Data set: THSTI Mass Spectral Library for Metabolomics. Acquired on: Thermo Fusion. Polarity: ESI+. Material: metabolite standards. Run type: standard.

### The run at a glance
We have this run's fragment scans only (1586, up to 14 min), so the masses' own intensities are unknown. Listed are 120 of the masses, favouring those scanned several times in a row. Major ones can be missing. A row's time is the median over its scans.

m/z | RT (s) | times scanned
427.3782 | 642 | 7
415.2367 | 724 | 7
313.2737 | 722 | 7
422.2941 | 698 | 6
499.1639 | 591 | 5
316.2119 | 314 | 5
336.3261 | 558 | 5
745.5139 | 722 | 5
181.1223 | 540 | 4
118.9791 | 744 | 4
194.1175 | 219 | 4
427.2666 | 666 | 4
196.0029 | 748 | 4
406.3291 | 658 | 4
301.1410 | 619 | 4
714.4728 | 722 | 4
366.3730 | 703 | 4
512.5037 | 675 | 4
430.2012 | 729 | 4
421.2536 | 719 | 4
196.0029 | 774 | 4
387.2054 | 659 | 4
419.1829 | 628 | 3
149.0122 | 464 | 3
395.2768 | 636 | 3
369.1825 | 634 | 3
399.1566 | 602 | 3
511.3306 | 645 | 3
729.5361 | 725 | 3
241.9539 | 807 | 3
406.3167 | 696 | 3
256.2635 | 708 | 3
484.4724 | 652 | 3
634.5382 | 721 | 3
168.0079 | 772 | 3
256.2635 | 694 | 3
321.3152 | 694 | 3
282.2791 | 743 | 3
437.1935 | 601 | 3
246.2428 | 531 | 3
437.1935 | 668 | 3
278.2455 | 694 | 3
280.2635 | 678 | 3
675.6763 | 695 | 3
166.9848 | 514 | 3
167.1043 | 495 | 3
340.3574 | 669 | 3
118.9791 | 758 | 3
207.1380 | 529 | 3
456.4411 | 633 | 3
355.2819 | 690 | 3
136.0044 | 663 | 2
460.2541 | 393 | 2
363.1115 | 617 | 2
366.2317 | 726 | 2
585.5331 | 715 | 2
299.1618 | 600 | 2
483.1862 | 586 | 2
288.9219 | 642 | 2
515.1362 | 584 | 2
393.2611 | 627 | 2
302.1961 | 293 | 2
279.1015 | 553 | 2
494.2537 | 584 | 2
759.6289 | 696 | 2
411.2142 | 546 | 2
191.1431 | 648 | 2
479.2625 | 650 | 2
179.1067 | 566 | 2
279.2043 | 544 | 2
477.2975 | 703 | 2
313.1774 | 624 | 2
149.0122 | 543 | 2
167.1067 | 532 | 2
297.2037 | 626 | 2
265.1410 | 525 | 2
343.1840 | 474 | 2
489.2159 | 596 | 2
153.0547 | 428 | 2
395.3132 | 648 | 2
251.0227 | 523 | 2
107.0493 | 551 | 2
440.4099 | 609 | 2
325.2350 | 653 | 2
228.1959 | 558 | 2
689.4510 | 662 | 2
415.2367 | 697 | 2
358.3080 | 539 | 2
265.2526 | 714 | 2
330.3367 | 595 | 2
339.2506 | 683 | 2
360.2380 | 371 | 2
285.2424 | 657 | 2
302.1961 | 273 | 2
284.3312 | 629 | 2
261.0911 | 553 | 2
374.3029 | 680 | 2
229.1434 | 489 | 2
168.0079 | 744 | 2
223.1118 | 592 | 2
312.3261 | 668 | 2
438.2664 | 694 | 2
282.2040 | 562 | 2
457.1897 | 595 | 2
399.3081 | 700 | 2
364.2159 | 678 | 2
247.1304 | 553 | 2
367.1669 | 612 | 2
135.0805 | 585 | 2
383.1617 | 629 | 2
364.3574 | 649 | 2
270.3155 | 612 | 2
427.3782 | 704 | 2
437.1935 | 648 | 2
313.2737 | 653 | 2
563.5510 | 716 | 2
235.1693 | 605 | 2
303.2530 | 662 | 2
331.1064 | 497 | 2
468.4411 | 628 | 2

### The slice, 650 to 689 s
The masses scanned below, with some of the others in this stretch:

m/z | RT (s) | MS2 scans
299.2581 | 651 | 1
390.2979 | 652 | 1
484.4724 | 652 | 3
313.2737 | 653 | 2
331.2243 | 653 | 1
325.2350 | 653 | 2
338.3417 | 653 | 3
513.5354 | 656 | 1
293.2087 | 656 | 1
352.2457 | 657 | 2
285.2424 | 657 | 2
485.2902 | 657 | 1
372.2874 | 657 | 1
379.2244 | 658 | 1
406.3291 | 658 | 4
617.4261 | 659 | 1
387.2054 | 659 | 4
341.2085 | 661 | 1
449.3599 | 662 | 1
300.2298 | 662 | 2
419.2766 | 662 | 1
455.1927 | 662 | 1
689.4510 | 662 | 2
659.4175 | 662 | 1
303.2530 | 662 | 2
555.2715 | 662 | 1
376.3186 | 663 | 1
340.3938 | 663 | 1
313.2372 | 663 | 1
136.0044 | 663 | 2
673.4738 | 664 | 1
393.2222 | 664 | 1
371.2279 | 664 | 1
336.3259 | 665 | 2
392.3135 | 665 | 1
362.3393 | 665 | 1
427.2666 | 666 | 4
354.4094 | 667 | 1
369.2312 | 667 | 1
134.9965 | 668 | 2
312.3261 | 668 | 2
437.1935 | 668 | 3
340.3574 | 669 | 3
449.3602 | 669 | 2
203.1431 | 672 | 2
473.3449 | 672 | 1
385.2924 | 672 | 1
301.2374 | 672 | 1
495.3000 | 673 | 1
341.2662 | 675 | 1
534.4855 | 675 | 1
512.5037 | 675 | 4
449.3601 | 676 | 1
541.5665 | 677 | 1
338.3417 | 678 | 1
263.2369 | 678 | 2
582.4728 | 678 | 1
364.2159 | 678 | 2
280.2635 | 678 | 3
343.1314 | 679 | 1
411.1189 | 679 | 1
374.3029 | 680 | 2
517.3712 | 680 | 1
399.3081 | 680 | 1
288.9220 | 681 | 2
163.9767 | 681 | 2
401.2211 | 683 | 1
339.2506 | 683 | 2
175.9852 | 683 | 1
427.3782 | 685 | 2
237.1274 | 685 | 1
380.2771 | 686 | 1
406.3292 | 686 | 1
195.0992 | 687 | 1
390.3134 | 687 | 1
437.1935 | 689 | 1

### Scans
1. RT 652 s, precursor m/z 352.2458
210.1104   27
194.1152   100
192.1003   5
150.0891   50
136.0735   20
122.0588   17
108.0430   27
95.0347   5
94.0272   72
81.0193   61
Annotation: Ion C18H35NNaO4+, likely [M+Na]+ of C18H35NO4; structure open. Estimated probability 0.76.
Peaks: 94.0272 C3H5NNaO+; 95.0347 C2H7O4+; 108.0430 C4H7NNaO+; 122.0588 C5H9NNaO+; 136.0735 C6H11NNaO+; 150.0891 C7H13NNaO+; 192.1003 C9H15NNaO2+; 194.1152 C9H17NNaO2+; 210.1104 C9H17NNaO3+
Chance of each structure for C18H35NO4 [M+Na]+: CCCCCCCCC1OOC(CCCCCCCC(N)=O)O1 (in silico): 0.19; something else: 0.81

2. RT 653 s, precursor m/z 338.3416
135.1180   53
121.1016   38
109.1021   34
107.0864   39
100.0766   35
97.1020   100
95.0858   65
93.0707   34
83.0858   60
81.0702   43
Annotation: Ion C22H44NO+, likely [M+H]+ of C22H43NO; structure open. Estimated probability 0.94. Likely class: Fatty Acyls.
Peaks: 81.0702 C6H9+; 83.0858 C6H11+; 93.0707 C7H9+; 95.0858 C7H11+; 97.1020 C7H13+; 100.0766 C5H10NO+; 107.0864 C8H11+; 109.1021 C8H13+; 121.1016 C9H13+; 135.1180 C10H15+

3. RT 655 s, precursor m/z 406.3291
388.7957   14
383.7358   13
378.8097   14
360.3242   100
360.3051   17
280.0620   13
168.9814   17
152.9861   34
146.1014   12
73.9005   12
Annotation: Best ion formula, uncertain: C23H45NNaO3+. A better scan would help confirm this. Some main peaks are unassigned, so the spectrum may be mixed.

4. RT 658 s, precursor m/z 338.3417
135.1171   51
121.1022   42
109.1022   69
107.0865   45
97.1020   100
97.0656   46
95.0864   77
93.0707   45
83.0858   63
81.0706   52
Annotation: Ion C22H44NO+, likely [M+H]+ of C22H43NO; structure open. Estimated probability 0.93. Likely class: Fatty Acyls.
Peaks: 81.0706 C6H9+; 83.0858 C6H11+; 93.0707 C7H9+; 95.0864 C7H11+; 97.0656 C6H9O+; 97.1020 C7H13+; 107.0865 C8H11+; 109.1022 C8H13+; 121.1022 C9H13+; 135.1171 C10H15+

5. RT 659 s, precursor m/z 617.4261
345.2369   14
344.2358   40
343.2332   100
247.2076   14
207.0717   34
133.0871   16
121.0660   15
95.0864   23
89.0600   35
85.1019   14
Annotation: Fragments with one fitting formula: 89.0600 C4H9O2+, 85.1019 C6H13+. Formula: undetermined. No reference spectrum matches.

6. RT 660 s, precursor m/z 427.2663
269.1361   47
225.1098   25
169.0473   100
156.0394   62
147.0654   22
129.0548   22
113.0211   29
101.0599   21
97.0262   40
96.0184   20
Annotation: Best ion formula, uncertain: C21H40NaO7+. Estimated probability 0.72.
Peaks: 97.0262 C3H6NaO2+; 101.0599 C5H9O2+; 113.0211 C3H6NaO3+; 129.0548 C6H9O3+; 147.0654 C6H11O4+; 169.0473 C6H10NaO4+; 225.1098 C10H18NaO4+; 269.1361 C12H22NaO5+

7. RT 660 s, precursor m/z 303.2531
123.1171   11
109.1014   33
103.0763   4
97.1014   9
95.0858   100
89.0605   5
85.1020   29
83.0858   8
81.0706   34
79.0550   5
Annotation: A weak lead: MG 14:0, C17H34O4, [M+H]+. Estimated probability 0.60.
Peaks: 79.0550 C6H7+; 81.0706 C6H9+; 83.0858 C6H11+; 85.1020 C6H13+; 95.0858 C7H11+; 97.1014 C7H13+; 103.0763 C5H11O2+; 109.1014 C8H13+; 123.1171 C9H15+

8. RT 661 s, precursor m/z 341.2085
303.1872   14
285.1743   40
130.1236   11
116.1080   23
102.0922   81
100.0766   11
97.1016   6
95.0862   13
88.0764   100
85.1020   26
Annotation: Elutes with scan 7, and together they fit one molecule, C17H34O4, as [M+H]+ there and [M+K]+ here. That would make the ion C17H34KO4+.

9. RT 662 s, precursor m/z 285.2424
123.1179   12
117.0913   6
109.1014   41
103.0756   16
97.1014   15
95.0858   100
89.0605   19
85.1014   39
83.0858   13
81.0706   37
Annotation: A weak lead: MG 14:0, C17H34O4, [M+H-H2O]+. Estimated probability 0.68.
Peaks: 81.0706 C6H9+; 83.0858 C6H11+; 85.1014 C6H13+; 95.0858 C7H11+; 97.1014 C7H13+; 103.0756 C5H11O2+; 109.1014 C8H13+; 117.0913 C6H13O2+; 123.1179 C9H15+

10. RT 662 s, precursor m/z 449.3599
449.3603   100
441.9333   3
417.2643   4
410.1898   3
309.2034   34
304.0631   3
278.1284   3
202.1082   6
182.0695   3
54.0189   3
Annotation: Ion C26H50NaO4+, likely [M+Na]+ of C26H50O4; structure open. A better scan would help confirm this. Estimated probability 0.91.
Peaks: 309.2034 C16H30NaO4+; 449.3603 precursor
Chance of each structure for C26H50O4 [M+Na]+: bis(8-methylnonyl) hexanedioate, CC(C)CCCCCCCOC(=O)CCCCC(=O)OCCCCCCCC(C)C: 0.12; didecyl hexanedioate, CCCCCCCCCCOC(=O)CCCCC(=O)OCCCCCCCCCC: 0.04; bis(2-propylheptyl) hexanedioate, CCCCCC(CCC)COC(=O)CCCCC(=O)OCC(CCC)CCCCC: 0.03; something else: 0.81

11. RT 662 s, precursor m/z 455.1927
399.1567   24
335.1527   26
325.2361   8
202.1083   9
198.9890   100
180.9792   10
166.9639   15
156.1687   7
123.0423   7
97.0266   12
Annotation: Formula: undetermined. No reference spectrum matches.

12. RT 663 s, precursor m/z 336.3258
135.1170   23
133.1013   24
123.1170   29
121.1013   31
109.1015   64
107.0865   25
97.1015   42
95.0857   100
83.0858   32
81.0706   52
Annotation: A weak lead: FA 22:2 amide, C22H41NO, [M+H]+. Estimated probability 0.74.
Peaks: 81.0706 C6H9+; 83.0858 C6H11+; 95.0857 C7H11+; 97.1015 C7H13+; 107.0865 C8H11+; 109.1015 C8H13+; 121.1013 C9H13+; 123.1170 C9H15+; 133.1013 C10H13+; 135.1170 C10H15+

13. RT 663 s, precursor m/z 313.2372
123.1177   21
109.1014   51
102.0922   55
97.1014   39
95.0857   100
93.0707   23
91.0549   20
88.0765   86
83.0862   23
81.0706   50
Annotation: Ion formula C18H33O4+; adduct and structure open. Estimated probability 0.93.
Peaks: 81.0706 C6H9+; 83.0862 C6H11+; 91.0549 C7H7+; 93.0707 C7H9+; 95.0857 C7H11+; 97.1014 C7H13+; 109.1014 C8H13+; 123.1177 C9H15+

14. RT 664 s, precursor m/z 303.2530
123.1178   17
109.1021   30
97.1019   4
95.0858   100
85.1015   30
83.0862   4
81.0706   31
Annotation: Likely the lipid MG 14:0 (C17H34O4, [M+H]+). Estimated probability 0.77.
Peaks: 81.0706 C6H9+; 83.0862 C6H11+; 85.1015 C6H13+; 95.0858 C7H11+; 97.1019 C7H13+; 109.1021 C8H13+; 123.1178 C9H15+

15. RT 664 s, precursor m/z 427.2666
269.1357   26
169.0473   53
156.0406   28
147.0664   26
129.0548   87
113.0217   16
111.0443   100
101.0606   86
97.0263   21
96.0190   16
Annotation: Best ion formula, uncertain: C21H40NaO7+. A better scan would help confirm this. Estimated probability 0.71.
Peaks: 97.0263 C3H6NaO2+; 101.0606 C5H9O2+; 111.0443 C6H7O2+; 113.0217 C3H6NaO3+; 129.0548 C6H9O3+; 147.0664 C6H11O4+; 169.0473 C6H10NaO4+; 269.1357 C12H22NaO5+

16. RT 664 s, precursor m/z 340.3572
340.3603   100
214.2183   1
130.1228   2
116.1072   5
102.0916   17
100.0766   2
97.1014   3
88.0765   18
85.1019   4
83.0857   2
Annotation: Fragments with one fitting formula: 130.1228 C7H16NO+, 116.1072 C6H14NO+, 102.0916 C5H12NO+, 97.1014 C7H13+, 83.0857 C6H11+. Formula: undetermined. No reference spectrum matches.

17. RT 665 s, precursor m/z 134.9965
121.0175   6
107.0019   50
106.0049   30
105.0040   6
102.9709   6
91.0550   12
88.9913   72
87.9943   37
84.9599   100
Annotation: Reads as calcium adduct ion (CaC2H7O4+). Estimated probability 0.92.

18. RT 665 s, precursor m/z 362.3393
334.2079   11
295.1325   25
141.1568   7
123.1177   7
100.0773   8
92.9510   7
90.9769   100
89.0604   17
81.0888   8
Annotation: Ion formula C22H45NNaO+; adduct and structure open. This ion alone may not settle the call. Some main peaks are unassigned, so the spectrum may be mixed.

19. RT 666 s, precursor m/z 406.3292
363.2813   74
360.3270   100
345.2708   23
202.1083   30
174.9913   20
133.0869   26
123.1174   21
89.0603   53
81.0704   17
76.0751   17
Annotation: Best ion formula, uncertain: C23H45NNaO3+. A better scan would help confirm this.

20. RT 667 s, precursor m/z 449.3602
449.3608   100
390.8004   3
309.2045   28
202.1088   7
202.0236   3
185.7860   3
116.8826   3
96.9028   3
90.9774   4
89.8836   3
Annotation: Ion C26H50NaO4+, likely [M+Na]+ of C26H50O4; structure open. Estimated probability 0.92. Likely class: Fatty Acyls. A better scan would help confirm this.
Peaks: 309.2045 C16H30NaO4+; 449.3608 precursor
Chance of each structure for C26H50O4 [M+Na]+: bis(8-methylnonyl) hexanedioate, CC(C)CCCCCCCOC(=O)CCCCC(=O)OCCCCCCCC(C)C: 0.22; bis(2-propylheptyl) hexanedioate, CCCCCC(CCC)COC(=O)CCCCC(=O)OCC(CCC)CCCCC: 0.12; bis(2-ethyloctyl) hexanedioate, CCCCCCC(CC)COC(=O)CCCCC(=O)OCC(CC)CCCCCC: 0.04; bis(5-methyl-2-propan-2-ylhexyl) hexanedioate, CC(C)CCC(COC(=O)CCCCC(=O)OCC(CCC(C)C)C(C)C)C(C)C: 0.04; something else: 0.58

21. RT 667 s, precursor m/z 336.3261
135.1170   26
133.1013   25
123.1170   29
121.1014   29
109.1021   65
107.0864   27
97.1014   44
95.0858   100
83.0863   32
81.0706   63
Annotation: Ion C22H42NO+, likely [M+H]+ of C22H41NO; structure open. Estimated probability 0.94.
Peaks: 81.0706 C6H9+; 83.0863 C6H11+; 95.0858 C7H11+; 97.1014 C7H13+; 107.0864 C8H11+; 109.1021 C8H13+; 121.1014 C9H13+; 123.1170 C9H15+; 133.1013 C10H13+; 135.1170 C10H15+

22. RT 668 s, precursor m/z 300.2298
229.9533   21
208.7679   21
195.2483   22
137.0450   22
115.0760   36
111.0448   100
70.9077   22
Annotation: Fragments with one fitting formula: 115.0760 C6H11O2+, 111.0448 C6H7O2+. Formula: undetermined. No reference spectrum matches.

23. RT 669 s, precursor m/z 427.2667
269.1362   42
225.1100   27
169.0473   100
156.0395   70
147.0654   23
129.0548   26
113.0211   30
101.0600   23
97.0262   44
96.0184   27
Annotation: Best ion formula, uncertain: C21H40NaO7+. Estimated probability 0.72.
Peaks: 97.0262 C3H6NaO2+; 101.0600 C5H9O2+; 113.0211 C3H6NaO3+; 129.0548 C6H9O3+; 147.0654 C6H11O4+; 169.0473 C6H10NaO4+; 225.1100 C10H18NaO4+; 269.1362 C12H22NaO5+

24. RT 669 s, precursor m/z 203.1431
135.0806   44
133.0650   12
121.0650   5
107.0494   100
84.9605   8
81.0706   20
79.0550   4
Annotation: Ion formula C14H19O+; adduct and structure open. Estimated probability 1.00.
Peaks: 79.0550 C6H7+; 81.0706 C6H9+; 107.0494 C7H7O+ loss of C7H12; 121.0650 C8H9O+ loss of C6H10; 133.0650 C9H9O+ loss of C5H10; 135.0806 C9H11O+ loss of C5H8

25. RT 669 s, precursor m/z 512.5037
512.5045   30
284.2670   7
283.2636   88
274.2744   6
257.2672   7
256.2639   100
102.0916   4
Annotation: Ion formula C32H66NO3+; adduct and structure open. Estimated probability 0.94. Likely class: Fatty Acyls.
Peaks: 102.0916 C5H12NO+; 256.2639 C16H34NO+; 274.2744 C16H36NO2+; 283.2636 C18H35O2+; 512.5045 precursor

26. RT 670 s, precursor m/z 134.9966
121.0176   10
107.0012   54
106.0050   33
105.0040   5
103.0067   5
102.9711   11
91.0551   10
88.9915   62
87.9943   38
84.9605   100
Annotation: Reads as calcium adduct ion (CaC2H7O4+). Estimated probability 0.92.

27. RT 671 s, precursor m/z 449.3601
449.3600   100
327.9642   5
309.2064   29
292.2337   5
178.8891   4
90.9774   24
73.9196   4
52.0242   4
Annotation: Ion formula C26H50NaO4+; adduct and structure open. A better scan would help confirm this.

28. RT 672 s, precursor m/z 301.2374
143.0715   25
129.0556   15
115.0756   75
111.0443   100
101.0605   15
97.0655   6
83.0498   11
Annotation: Ion C17H33O4+, likely [M+H]+ of C17H32O4; structure open. Estimated probability 0.99. Likely class: Fatty Acyls.
Peaks: 83.0498 C5H7O+; 97.0655 C6H9O+; 101.0605 C5H9O2+; 111.0443 C6H7O2+; 115.0756 C6H11O2+; 129.0556 C6H9O3+; 143.0715 C7H11O3+

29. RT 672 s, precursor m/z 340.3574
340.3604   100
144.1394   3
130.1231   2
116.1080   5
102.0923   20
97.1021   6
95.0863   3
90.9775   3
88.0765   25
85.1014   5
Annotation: Fragments with one fitting formula: 130.1231 C7H16NO+, 85.1014 C6H13+. Formula: undetermined. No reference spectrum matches.

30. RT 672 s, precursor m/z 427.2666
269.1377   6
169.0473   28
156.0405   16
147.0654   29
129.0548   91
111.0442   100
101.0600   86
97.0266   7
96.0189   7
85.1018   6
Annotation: Best ion formula, uncertain: C21H40NaO7+. A better scan would help confirm this. Estimated probability 0.71.
Peaks: 85.1018 C6H13+; 97.0266 C3H6NaO2+; 101.0600 C5H9O2+; 111.0442 C6H7O2+; 129.0548 C6H9O3+; 147.0654 C6H11O4+; 169.0473 C6H10NaO4+

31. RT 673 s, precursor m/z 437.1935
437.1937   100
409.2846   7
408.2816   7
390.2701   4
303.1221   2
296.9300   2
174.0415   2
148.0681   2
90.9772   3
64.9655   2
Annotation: Best ion formula, uncertain: C24H30NaO6+.

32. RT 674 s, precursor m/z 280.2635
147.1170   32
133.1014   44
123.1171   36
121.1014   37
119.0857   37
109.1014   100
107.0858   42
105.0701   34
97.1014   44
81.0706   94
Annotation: Ion formula C18H34NO+; adduct and structure open. Estimated probability 0.99.
Peaks: 81.0706 C6H9+; 97.1014 C7H13+; 105.0701 C8H9+; 107.0858 C8H11+; 109.1014 C8H13+; 119.0857 C9H11+; 121.1014 C9H13+; 123.1171 C9H15+; 133.1014 C10H13+; 147.1170 C11H15+

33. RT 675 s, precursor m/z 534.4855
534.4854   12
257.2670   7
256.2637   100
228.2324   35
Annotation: Ion formula C32H65NNaO3+; adduct and structure open. This ion alone may not settle the call. Estimated probability 0.92.
Peaks: 228.2324 C14H30NO+; 256.2637 C16H34NO+; 534.4854 precursor

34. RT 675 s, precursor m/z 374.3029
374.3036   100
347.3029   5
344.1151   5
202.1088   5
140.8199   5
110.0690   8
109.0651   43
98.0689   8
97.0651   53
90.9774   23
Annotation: Best ion formula, uncertain: C22H41NNaO2+. This ion alone may not settle the call. Estimated probability 0.62.
Peaks: 97.0651 C6H9O+; 109.0651 C7H9O+; 374.3036 precursor

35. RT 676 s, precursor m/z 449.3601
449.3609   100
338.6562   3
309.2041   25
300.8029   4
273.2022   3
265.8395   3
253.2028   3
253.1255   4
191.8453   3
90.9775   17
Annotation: Ion formula C26H50NaO4+; adduct and structure open. A better scan would help confirm this.

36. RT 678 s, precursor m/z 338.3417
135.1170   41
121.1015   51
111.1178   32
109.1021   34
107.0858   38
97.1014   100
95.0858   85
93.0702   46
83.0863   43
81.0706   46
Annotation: Ion C22H44NO+, likely [M+H]+ of C22H43NO; structure open. Estimated probability 0.95. Likely class: Fatty Acyls.
Peaks: 81.0706 C6H9+; 83.0863 C6H11+; 93.0702 C7H9+; 95.0858 C7H11+; 97.1014 C7H13+; 107.0858 C8H11+; 109.1021 C8H13+; 111.1178 C8H15+; 121.1015 C9H13+; 135.1170 C10H15+

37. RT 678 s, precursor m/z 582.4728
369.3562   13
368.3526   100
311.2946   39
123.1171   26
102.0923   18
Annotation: Ion formula C34H64NO6+; adduct and structure open. Estimated probability 0.93.
Peaks: 102.0923 C5H12NO+; 123.1171 C9H15+; 311.2946 C20H39O2+; 368.3526 C23H46NO2+

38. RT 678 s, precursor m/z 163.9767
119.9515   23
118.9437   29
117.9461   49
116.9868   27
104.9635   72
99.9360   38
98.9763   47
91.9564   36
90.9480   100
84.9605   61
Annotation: Reads as inorganic or metal-containing ion. Estimated probability 0.80.

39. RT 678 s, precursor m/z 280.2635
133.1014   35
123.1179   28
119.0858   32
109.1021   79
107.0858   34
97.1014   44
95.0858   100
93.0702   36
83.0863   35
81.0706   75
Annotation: A weak lead: FA 18:2 amide, C18H33NO, [M+H]+. Estimated probability 0.64.
Peaks: 81.0706 C6H9+; 83.0863 C6H11+; 93.0702 C7H9+; 95.0858 C7H11+; 97.1014 C7H13+; 107.0858 C8H11+; 109.1021 C8H13+; 119.0858 C9H11+; 123.1179 C9H15+; 133.1014 C10H13+

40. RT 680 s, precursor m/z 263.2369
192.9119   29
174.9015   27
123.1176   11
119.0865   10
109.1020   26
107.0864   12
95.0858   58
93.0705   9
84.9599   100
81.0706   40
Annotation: Comes out with scan 39, and the two masses fit one molecule, C18H33NO, as [M+H]+ there and [M+H-NH3]+ here. That would make the ion C18H31O+.
Peaks: 81.0706 C6H9+; 93.0705 C7H9+; 95.0858 C7H11+; 107.0864 C8H11+; 109.1020 C8H13+; 119.0865 C9H11+; 123.1176 C9H15+

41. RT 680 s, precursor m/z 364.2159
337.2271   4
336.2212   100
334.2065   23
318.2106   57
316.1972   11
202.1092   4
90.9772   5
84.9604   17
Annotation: Neutral losses: CO to 336.2212, CH2O to 334.2065, CH2O2 to 318.2106. Candidate ion formulas, none certain: C17H34NO5S+ 0.58. If right, neutral C17H33NO5S, [M+H]+. Assuming C17H34NO5S+: fragments: 336.2212 C16H34NO4S+, 334.2065 C16H32NO4S+, 318.2106 C16H32NO3S+. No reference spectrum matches.

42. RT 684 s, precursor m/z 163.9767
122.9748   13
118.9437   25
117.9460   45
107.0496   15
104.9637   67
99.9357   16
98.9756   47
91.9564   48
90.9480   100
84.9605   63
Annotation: Reads as inorganic or metal-containing ion. Estimated probability 0.80.

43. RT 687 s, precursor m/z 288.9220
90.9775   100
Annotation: Reads as inorganic or metal-containing ion. Estimated probability 0.65.

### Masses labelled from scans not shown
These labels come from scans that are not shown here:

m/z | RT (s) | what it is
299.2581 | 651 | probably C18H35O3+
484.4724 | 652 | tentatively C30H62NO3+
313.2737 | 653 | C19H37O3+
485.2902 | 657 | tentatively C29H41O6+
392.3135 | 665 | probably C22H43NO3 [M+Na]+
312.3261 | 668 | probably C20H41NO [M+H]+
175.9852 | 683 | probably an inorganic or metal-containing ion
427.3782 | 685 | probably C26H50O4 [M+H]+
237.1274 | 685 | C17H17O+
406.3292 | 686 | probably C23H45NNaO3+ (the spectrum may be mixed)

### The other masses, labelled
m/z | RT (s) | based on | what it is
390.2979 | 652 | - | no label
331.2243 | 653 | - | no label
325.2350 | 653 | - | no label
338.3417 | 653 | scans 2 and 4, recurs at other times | probably C22H43NO [M+H]+ (perhaps background, or a peak's tail)
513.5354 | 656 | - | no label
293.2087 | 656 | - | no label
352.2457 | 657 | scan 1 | probably C18H35NO4 [M+Na]+
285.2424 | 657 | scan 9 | tentatively MG 14:0, C17H34O4 [M+H-H2O]+
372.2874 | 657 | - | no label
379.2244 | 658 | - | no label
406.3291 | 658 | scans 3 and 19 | tentatively C23H45NNaO3+ (the spectrum may be mixed)
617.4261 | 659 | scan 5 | no label
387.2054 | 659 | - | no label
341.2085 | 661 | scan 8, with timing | probably [M+K]+ of the molecule that gives 303.2530 (likely MG 14:0)
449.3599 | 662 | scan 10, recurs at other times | probably C26H50O4 [M+Na]+ (perhaps background, or a peak's tail)
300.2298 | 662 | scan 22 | no label
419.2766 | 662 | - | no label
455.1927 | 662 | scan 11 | no label
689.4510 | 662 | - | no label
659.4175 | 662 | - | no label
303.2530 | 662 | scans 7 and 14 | likely MG 14:0, C17H34O4 [M+H]+
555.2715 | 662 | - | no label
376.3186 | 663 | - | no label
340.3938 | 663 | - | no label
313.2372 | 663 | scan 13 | C18H33O4+
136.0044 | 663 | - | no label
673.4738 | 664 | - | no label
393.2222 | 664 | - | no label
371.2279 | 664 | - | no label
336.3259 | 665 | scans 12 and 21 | tentatively FA 22:2 amide, C22H41NO [M+H]+, usually a lab contaminant
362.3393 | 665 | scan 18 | probably C22H45NNaO+ (the spectrum may be mixed)
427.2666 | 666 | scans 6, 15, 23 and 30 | tentatively C21H40NaO7+
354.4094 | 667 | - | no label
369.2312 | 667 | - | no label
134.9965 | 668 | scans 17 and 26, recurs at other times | probably a calcium adduct ion (perhaps background, or a peak's tail)
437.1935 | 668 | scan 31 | tentatively C24H30NaO6+
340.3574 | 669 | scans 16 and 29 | no label
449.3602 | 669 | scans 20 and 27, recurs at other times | probably C26H50O4 [M+Na]+ (perhaps background, or a peak's tail)
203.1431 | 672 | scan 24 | C14H19O+
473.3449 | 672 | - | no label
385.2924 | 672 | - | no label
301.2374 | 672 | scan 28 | probably C17H32O4 [M+H]+
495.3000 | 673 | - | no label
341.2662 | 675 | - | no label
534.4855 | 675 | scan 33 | probably C32H65NNaO3+
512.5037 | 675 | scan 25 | C32H66NO3+
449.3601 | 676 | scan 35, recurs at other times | probably C26H50NaO4+ (perhaps background, or a peak's tail)
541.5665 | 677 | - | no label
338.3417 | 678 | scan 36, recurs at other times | probably C22H43NO [M+H]+ (perhaps background, or a peak's tail)
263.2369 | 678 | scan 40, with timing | probably [M+H-NH3]+ of the molecule that gives 280.2635 (tentatively FA 18:2 amide)
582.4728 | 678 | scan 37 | C34H64NO6+
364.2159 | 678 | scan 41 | no label
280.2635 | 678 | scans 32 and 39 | tentatively FA 18:2 amide, C18H33NO [M+H]+
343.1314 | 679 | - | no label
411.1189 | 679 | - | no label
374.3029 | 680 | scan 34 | tentatively C22H41NNaO2+
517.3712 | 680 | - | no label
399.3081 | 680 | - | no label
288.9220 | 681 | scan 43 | probably an inorganic or metal-containing ion
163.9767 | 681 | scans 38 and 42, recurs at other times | probably an inorganic or metal-containing ion (perhaps background, or a peak's tail)
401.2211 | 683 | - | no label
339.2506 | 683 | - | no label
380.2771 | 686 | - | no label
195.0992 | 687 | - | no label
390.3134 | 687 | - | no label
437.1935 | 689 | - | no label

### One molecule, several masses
- At 662 s, 2 masses probably come from one molecule, likely MG 14:0 (C17H34O4): 303.2530 [M+H]+ and 341.2085 [M+K]+.
- At 678 s, 2 masses probably come from one molecule, tentatively FA 18:2 amide (C18H33NO): 280.2635 [M+H]+ and 263.2369 [M+H-NH3]+.